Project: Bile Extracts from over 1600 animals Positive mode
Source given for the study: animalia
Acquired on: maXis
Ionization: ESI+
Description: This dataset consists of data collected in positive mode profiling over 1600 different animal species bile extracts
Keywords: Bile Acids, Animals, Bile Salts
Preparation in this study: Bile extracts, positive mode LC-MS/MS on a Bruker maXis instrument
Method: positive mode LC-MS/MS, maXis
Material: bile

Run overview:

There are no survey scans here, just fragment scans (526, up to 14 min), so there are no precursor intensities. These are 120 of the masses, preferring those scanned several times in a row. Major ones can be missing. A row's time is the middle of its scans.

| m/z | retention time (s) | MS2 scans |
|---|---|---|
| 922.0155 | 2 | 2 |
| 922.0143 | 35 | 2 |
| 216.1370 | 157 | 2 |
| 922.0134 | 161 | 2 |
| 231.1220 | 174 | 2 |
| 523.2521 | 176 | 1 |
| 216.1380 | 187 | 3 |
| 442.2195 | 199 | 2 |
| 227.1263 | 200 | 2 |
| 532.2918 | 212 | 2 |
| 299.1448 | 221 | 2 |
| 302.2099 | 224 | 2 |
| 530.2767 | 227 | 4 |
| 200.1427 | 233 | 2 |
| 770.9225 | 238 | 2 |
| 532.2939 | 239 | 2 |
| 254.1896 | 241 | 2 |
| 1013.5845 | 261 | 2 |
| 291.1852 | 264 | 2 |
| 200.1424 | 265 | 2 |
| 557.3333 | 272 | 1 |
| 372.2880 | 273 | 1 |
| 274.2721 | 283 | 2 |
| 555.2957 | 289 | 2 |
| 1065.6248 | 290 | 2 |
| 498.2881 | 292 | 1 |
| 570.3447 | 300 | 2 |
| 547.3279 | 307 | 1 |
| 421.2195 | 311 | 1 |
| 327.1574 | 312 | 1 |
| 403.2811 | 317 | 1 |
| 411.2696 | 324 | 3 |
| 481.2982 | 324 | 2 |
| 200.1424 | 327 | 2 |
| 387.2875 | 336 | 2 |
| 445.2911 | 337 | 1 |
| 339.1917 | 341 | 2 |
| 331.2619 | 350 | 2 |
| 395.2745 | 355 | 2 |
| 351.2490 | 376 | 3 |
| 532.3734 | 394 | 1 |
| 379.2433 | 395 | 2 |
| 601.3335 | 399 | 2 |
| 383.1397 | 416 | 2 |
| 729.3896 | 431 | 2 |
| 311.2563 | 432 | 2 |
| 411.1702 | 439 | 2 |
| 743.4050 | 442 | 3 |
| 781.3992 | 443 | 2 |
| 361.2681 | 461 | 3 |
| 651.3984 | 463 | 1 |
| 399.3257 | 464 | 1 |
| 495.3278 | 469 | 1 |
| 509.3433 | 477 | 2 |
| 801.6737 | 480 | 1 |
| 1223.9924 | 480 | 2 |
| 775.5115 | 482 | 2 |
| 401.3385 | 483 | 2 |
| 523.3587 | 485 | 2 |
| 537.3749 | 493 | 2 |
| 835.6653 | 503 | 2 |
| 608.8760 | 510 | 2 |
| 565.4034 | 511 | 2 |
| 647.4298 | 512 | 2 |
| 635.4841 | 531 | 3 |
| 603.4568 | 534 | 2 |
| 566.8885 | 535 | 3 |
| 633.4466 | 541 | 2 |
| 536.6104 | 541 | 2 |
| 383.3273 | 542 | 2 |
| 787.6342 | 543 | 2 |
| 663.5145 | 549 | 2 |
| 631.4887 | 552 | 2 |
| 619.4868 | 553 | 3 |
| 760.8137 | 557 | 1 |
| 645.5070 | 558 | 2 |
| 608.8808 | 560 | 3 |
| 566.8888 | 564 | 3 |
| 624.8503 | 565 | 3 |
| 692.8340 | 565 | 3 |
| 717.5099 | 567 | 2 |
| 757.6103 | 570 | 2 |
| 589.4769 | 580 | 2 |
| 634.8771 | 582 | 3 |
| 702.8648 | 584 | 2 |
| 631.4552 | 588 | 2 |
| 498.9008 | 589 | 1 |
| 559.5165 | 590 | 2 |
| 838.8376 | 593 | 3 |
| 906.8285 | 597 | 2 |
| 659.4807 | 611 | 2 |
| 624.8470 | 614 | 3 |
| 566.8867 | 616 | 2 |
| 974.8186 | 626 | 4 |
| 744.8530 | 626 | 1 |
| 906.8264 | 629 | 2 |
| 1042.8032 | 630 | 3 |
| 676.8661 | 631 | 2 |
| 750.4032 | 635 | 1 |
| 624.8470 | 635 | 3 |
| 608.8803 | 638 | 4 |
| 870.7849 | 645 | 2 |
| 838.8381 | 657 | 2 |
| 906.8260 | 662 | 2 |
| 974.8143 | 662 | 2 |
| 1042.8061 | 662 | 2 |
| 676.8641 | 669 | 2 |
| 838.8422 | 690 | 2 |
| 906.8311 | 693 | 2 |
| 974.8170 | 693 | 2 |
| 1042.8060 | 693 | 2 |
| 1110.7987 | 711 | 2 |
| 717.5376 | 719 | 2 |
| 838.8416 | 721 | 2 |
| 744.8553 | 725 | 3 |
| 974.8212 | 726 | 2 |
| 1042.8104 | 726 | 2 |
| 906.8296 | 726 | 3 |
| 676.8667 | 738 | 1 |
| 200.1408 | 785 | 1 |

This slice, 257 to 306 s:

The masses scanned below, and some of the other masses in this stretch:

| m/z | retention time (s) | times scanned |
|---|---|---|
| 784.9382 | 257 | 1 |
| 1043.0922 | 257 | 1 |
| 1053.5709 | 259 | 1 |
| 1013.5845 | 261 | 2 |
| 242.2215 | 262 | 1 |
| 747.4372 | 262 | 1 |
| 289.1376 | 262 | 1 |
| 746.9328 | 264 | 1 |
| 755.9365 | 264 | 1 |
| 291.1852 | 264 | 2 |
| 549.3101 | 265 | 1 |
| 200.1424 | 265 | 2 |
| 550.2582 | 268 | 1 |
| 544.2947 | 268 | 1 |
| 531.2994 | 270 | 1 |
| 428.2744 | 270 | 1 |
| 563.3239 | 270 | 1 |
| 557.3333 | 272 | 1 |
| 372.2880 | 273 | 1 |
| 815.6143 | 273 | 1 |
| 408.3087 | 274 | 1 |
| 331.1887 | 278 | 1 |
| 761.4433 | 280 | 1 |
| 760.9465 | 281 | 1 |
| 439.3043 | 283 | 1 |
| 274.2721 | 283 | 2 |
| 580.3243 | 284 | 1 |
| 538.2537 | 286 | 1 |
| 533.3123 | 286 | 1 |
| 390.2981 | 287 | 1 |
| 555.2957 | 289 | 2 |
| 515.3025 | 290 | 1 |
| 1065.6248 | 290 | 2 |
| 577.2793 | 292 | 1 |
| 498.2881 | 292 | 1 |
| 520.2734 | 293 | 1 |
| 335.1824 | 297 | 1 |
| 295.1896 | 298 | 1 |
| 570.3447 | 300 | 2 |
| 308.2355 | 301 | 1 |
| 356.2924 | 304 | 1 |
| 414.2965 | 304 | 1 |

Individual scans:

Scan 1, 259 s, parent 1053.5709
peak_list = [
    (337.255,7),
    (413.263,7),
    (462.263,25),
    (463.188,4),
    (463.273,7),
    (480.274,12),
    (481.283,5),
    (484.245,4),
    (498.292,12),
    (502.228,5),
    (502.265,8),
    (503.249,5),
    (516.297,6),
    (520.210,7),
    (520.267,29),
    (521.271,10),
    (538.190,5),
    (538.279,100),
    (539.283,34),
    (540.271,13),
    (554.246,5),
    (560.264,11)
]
Ion formula C52H90N2NaO14S2+; adduct and structure open. Some main peaks are unassigned, so the spectrum may be mixed.

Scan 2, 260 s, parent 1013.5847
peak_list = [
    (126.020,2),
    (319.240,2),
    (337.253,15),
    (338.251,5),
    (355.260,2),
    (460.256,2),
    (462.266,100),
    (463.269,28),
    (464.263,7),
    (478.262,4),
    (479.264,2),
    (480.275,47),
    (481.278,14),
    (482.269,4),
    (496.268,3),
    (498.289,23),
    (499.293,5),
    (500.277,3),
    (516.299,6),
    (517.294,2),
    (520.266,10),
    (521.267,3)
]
Tentative composition C52H89N2O13S2+. Another ion of the same compound would help confirm this.

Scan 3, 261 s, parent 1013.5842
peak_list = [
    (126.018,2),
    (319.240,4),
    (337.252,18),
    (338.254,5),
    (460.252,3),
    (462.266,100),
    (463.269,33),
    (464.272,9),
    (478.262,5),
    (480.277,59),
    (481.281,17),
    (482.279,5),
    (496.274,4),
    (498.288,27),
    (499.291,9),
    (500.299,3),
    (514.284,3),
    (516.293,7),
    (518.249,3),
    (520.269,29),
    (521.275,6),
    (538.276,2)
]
Tentative composition C52H89N2O13S2+. Another ion of the same compound would help confirm this.

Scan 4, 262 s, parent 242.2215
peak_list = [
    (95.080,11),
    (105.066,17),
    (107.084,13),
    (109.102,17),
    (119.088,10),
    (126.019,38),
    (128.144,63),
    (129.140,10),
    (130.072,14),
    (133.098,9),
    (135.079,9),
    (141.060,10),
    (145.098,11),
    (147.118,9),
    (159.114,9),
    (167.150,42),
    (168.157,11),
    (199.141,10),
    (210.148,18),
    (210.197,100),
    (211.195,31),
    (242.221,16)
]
Tentative composition C13H28N3O+. A better scan would help confirm this.

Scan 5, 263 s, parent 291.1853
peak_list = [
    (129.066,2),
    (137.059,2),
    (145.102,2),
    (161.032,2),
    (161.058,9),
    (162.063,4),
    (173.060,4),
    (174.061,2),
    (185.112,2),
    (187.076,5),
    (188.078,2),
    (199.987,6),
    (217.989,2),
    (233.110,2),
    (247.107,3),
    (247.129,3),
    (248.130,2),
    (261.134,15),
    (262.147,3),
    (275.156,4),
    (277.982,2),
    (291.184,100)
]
Tentative composition C20H23N2+. A better scan would help confirm this.

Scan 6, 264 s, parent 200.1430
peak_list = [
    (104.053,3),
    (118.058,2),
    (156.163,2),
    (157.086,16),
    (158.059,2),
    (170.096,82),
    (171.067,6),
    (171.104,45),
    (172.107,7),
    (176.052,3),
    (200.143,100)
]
Likely formula C14H17N ([M+H]+, ion C14H18N+). A better scan would help confirm this.
Fragment ions: 200.143 = C14H18N+ precursor; 170.096 = C12H12N+ (loss of C2H6)

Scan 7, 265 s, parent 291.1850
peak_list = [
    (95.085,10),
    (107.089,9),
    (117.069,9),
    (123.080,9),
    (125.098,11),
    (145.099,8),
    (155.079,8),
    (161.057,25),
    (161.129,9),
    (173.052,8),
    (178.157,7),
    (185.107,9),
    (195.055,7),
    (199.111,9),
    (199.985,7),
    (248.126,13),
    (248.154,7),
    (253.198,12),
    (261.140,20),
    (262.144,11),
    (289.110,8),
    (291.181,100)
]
Unknown.

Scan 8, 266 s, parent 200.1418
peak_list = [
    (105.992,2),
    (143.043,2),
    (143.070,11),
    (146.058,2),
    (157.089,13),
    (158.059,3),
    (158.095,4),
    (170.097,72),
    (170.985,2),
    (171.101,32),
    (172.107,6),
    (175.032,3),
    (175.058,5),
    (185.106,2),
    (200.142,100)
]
Tentative composition C14H18N+.
Fragment ions: 200.142 = C14H18N+ precursor; 170.097 = C12H12N+ (loss of C2H6)
Ranked candidates for C14H17N [M+H]+: 6-butan-2-yl-2-methylquinoline, CCC(C)c1ccc2nc(C)ccc2c1: 0.13; 2-butan-2-yl-4-methylquinoline, CCC(C)c1cc(C)c2ccccc2n1: 0.07; something else: 0.80

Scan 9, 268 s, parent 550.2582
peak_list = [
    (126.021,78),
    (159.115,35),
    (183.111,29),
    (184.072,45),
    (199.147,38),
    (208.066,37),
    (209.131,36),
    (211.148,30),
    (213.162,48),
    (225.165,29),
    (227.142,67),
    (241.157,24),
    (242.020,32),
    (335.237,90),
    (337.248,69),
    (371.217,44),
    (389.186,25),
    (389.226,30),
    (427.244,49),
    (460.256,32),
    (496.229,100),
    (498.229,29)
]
Neutral losses: 3 H2O to 496.229.

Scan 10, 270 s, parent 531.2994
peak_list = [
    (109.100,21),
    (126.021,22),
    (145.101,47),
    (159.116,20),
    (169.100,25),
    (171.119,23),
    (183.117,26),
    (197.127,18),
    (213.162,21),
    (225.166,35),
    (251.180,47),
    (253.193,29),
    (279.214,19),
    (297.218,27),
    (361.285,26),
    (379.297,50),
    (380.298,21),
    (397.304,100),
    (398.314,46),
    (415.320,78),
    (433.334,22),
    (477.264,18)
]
Ion formula C27H47O8S+; adduct and structure open. Likely class: Steroids and steroid derivatives.
Fragment ions: 477.264 = C27H41O5S+ (loss of 3 H2O); 433.334 = C27H45O4+ (loss of H2O4S); 415.320 = C24H47O3S+ (loss of C3O5); 253.193 = C19H25+; 213.162 = C16H21+; 183.117 = C14H15+; 171.119 = C10H19S+; 169.100 = C13H13+; 159.116 = C12H15+; 145.101 = C11H13+; 109.100 = C8H13+

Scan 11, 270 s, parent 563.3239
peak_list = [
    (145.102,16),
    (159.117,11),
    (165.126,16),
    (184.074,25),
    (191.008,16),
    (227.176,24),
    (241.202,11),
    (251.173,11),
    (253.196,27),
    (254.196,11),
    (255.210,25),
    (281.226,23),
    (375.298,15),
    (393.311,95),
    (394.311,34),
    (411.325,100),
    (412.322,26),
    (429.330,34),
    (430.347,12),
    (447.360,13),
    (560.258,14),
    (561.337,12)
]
Ion formula C28H51O9S+; adduct and structure open.

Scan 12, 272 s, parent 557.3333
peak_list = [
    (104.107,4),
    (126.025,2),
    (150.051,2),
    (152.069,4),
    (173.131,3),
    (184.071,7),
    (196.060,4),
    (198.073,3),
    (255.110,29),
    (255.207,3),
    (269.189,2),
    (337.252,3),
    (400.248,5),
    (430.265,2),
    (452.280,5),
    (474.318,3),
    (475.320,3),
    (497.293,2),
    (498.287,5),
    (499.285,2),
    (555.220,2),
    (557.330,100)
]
Tentative composition C29H50NO7S+. What was isolated is the M+1 isotope of that ion.

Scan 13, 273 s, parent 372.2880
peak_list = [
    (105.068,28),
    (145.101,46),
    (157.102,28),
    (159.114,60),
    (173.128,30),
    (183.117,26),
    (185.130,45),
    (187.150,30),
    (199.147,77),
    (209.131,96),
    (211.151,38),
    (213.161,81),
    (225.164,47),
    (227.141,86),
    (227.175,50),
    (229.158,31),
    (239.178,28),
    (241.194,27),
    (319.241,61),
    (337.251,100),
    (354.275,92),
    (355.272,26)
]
Tentatively CC(CCC(N)=O)C1CCC2C3C(O)CC4CC(O)CCC4(C)C3CC(O)C12C or a related isomer (C24H41NO4, [M+H-2H2O]+).

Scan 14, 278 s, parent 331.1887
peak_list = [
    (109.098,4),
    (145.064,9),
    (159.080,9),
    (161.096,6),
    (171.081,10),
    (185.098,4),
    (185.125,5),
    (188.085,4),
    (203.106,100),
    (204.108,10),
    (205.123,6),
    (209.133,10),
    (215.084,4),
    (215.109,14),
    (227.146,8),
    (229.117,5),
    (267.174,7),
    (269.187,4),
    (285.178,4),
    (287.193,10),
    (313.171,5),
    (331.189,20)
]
Tentatively 15-Hydroxy-7-oxodehydroabietic acid, CC(C)(O)c1ccc2c(c1)C(=O)CC1C(C)(C(=O)O)CCCC21C (C20H26O4, [M+H]+). Likely class: Prenol lipids.
Fragment ions: 331.189 = C20H27O4+ precursor; 267.174 = C19H23O+ (loss of CH2O2 + H2O); 215.084 = C17H11+; 209.133 = C16H17+ (loss of C4H10O4); 205.123 = C13H17O2+ (loss of C7H10O2); 203.106 = C13H15O2+ (loss of C7H12O2); 171.081 = C12H11O+ (loss of C8H16O3); 161.096 = C11H13O+ (loss of C9H14O3); 159.080 = C11H11O+ (loss of C9H16O3); 145.064 = C10H9O+ (loss of C10H18O3)
Ranked candidates for C20H26O4 [M+H]+: 15-Hydroxy-7-oxodehydroabietic acid, CC(C)(O)c1ccc2c(c1)C(=O)CC1C(C)(C(=O)O)CCCC21C: 0.58; something else: 0.42

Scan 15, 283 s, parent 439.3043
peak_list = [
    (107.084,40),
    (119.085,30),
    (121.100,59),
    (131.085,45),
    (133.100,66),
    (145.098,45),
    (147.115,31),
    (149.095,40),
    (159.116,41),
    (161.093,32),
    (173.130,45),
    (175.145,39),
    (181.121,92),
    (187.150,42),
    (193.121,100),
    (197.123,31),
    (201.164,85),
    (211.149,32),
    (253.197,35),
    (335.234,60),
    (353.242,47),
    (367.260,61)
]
Not annotated.

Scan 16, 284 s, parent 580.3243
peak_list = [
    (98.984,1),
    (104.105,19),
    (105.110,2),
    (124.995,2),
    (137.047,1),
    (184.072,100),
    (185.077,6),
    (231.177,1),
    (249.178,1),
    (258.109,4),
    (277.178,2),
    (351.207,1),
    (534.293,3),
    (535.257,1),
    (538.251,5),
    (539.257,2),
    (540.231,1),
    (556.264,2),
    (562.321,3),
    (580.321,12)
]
By mass alone: 104.105 C5H14NO+. Possible markers: 104.105 (choline). Candidate ion formulas, none certain: C29H51NNaO7S+, score 0.12.

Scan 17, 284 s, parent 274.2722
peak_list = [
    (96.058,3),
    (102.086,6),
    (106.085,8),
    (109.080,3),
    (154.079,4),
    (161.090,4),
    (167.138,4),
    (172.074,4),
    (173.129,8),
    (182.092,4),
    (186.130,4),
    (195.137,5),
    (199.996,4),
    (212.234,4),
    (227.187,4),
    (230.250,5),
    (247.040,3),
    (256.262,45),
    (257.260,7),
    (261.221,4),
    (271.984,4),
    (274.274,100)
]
Likely formula C16H35NO2 ([M+H]+, ion C16H36NO2+).
Fragment ions: 274.274 = C16H36NO2+ precursor; 256.262 = C16H34NO+ (loss of H2O); 230.250 = C14H32NO+ (loss of C2H4O); 106.085 = C4H12NO2+ (loss of C12H24)
Ranked candidates: Palmitic acid, CCCCCCCCCCCCCCCC(=O)O as [M+NH4]+: 0.09; Lauryldiethanolamine, CCCCCCCCCCCCN(CCO)CCO as [M+H]+: 0.03; something else: 0.88

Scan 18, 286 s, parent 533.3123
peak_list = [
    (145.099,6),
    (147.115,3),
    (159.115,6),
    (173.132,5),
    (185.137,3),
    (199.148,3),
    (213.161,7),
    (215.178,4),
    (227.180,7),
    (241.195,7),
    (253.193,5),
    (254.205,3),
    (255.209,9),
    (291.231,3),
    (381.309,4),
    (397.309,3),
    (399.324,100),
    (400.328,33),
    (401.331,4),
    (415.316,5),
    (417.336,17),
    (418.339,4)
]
Ion formula C27H49O8S+; adduct and structure open. Some main peaks are unassigned, so the spectrum may be mixed.

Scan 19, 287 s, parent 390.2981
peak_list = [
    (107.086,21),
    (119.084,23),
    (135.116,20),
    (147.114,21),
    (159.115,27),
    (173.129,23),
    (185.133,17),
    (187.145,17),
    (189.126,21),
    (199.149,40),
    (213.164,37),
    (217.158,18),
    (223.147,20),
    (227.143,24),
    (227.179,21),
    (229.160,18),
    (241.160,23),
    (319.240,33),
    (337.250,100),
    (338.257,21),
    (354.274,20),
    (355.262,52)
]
Tentatively CC(CCC(N)=O)C1CCC2C3C(=O)CC4CC(O)CCC4(C)C3CCC12C (C24H39NO3, [M+H]+). Likely class: Steroids and steroid derivatives.
Fragment ions: 355.262 = C24H35O2+ (loss of H2O + NH3); 337.250 = C24H33O+ (loss of 2 H2O + NH3); 319.240 = C24H31+; 229.160 = C16H21O+ (loss of C8H19NO2); 227.179 = C17H23+ (loss of C7H17NO3); 217.158 = C15H21O+ (loss of C9H19NO2); 213.164 = C16H21+ (loss of C8H19NO3); 199.149 = C15H19+ (loss of C9H21NO3); 189.126 = C13H17O+; 185.133 = C14H17+; 159.115 = C12H15+; 135.116 = C10H15+; 119.084 = C9H11+; 107.086 = C8H11+
Ranked candidates for C24H39NO3 [M+H]+: CC(CCC(N)=O)C1CCC2C3C(=O)CC4CC(O)CCC4(C)C3CCC12C: 0.54; something else: 0.46

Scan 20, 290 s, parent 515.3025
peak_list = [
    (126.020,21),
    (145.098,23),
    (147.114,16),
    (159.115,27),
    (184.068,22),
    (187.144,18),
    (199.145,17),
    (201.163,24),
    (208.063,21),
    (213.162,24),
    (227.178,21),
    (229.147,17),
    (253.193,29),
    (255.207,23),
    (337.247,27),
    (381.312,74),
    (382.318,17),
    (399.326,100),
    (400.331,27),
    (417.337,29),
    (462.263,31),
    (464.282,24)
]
Ion formula C27H47O7S+; adduct and structure open. A better scan would help confirm this. Some main peaks are unassigned, so the spectrum may be mixed.

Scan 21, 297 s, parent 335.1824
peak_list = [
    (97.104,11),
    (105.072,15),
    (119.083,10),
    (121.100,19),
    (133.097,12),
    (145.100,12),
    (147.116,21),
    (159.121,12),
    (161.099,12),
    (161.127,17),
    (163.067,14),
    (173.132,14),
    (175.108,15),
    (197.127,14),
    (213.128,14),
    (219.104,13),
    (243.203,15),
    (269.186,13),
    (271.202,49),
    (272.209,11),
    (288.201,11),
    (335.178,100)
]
Neutral losses: C6H10O5 to 173.132.

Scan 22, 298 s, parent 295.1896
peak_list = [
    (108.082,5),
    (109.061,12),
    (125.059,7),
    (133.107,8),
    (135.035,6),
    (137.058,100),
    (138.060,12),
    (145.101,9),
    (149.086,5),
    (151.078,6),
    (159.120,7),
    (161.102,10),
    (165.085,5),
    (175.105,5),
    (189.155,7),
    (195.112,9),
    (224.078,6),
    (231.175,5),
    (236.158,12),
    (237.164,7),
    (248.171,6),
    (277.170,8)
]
Tentative composition C17H27O4+.
Fragment ions: 231.175 = C16H23O+ (loss of CH2O2 + H2O); 145.101 = C11H13+ (loss of C6H14O4); 137.058 = C8H9O2+ (loss of C9H18O2); 125.059 = C7H9O2+ (loss of C10H18O2)

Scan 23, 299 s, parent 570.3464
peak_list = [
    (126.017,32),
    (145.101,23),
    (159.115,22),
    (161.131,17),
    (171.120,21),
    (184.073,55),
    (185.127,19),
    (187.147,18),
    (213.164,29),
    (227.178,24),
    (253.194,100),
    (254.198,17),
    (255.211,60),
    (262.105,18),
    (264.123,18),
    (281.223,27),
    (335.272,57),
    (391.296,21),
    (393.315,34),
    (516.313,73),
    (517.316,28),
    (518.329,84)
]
Neutral losses: 3 H2O to 516.313. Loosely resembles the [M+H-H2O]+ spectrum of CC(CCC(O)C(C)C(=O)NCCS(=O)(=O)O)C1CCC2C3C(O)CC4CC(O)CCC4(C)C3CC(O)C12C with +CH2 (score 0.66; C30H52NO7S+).

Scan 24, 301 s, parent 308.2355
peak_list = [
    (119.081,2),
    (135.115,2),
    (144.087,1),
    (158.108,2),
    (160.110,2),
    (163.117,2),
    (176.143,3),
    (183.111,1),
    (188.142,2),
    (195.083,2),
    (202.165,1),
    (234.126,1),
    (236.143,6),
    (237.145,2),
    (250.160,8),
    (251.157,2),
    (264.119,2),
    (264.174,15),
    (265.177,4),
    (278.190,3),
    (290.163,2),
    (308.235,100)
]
Tentative composition C22H30N+.
Fragment ions: 308.235 = C22H30N+ precursor; 278.190 = C20H24N+ (loss of C2H6); 264.174 = C19H22N+ (loss of C3H8); 250.160 = C18H20N+ (loss of C4H10); 236.143 = C17H18N+ (loss of C5H12); 188.142 = C13H18N+ (loss of C9H12); 176.143 = C12H18N+ (loss of C10H12)

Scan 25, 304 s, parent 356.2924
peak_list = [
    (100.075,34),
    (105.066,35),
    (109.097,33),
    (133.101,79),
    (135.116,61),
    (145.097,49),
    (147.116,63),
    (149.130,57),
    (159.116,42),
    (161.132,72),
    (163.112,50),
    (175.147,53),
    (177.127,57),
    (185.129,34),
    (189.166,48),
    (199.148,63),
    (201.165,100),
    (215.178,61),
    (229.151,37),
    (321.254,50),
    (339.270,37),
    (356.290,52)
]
Neutral losses: H2O + NH3 to 321.254. Candidate ion formulas, none certain: C24H38NO+, score 0.80; C19H38N3O3+, score 0.16. The first would be C24H37NO as [M+H]+. If C24H38NO+: peaks explained: 339.270 C24H35O+, 215.178 C16H23+, 201.165 C15H21+, 199.148 C15H19+, 177.127 C12H17O+, 175.147 C13H19+, 163.112 C11H15O+, 161.132 C12H17+, 159.116 C12H15+, 147.116 C11H15+, 135.116 C10H15+, 133.101 C10H13+, 100.075 C5H10NO+.

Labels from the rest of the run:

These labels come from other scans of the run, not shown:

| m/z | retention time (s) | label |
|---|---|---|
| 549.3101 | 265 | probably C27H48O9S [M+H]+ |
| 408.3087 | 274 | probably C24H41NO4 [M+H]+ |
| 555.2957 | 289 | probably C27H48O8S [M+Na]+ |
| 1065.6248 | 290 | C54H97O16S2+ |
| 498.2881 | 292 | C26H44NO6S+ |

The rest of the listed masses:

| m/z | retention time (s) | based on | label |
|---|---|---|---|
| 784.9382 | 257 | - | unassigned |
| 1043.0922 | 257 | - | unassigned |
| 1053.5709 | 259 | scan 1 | probably C52H90N2NaO14S2+ (the spectrum may be mixed) |
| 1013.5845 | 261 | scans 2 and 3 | tentatively C52H89N2O13S2+ |
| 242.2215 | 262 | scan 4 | tentatively C13H28N3O+ |
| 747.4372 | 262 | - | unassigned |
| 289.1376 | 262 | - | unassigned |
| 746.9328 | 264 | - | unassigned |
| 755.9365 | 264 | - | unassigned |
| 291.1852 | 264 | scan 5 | tentatively C20H23N2+ |
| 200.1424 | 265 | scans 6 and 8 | probably C14H17N [M+H]+ |
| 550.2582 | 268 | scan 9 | unassigned |
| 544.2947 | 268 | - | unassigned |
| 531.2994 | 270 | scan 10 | C27H47O8S+ |
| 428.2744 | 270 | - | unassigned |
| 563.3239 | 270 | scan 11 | probably C28H51O9S+ |
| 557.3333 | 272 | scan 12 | perhaps an isotope peak of C29H50NO7S+ |
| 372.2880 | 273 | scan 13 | tentatively CC(CCC(N)=O)C1CCC2C3C(O)CC4CC(O)CCC4(C)C3CC(O)C12C or an isomer, C24H41NO4 [M+H-2H2O]+ |
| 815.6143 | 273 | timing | probably [2M+H]+ of the molecule that gives 372.2880 (C24H41NO4) |
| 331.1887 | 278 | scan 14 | tentatively 15-Hydroxy-7-oxodehydroabietic acid, C20H26O4 [M+H]+ |
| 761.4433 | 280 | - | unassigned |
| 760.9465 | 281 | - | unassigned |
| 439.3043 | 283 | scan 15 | unassigned |
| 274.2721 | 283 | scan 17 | probably C16H35NO2 [M+H]+ |
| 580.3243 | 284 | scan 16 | unassigned |
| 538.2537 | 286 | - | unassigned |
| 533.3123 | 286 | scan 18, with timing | probably [M+H]+ of the molecule that gives 555.2957 (C27H48O8S) |
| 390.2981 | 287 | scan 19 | tentatively CC(CCC(N)=O)C1CCC2C3C(=O)CC4CC(O)CCC4(C)C3CCC12C, C24H39NO3 [M+H]+ |
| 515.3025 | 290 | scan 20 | probably C27H47O7S+ (the spectrum may be mixed) |
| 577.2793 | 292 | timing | probably [M+2Na-H]+ of the molecule that gives 555.2957 (C27H48O8S) |
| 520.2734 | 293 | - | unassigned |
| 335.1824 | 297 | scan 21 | unassigned |
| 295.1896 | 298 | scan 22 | tentatively C17H27O4+ |
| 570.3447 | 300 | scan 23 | unassigned |
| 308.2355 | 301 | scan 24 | tentatively C22H30N+ |
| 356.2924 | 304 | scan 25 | unassigned |
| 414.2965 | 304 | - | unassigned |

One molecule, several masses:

- At 273 s, 2 masses probably come from one molecule, tentatively CC(CCC(N)=O)C1CCC2C3C(O)CC4CC(O)CCC4(C)C3CC(O)C12C or an isomer (C24H41NO4): 372.2880 [M+H-2H2O]+ and 815.6143 [2M+H]+.
- At 289 s, 3 masses probably come from one molecule, C27H48O8S: 555.2957 [M+Na]+, 533.3123 [M+H]+ and 577.2793 [M+2Na-H]+.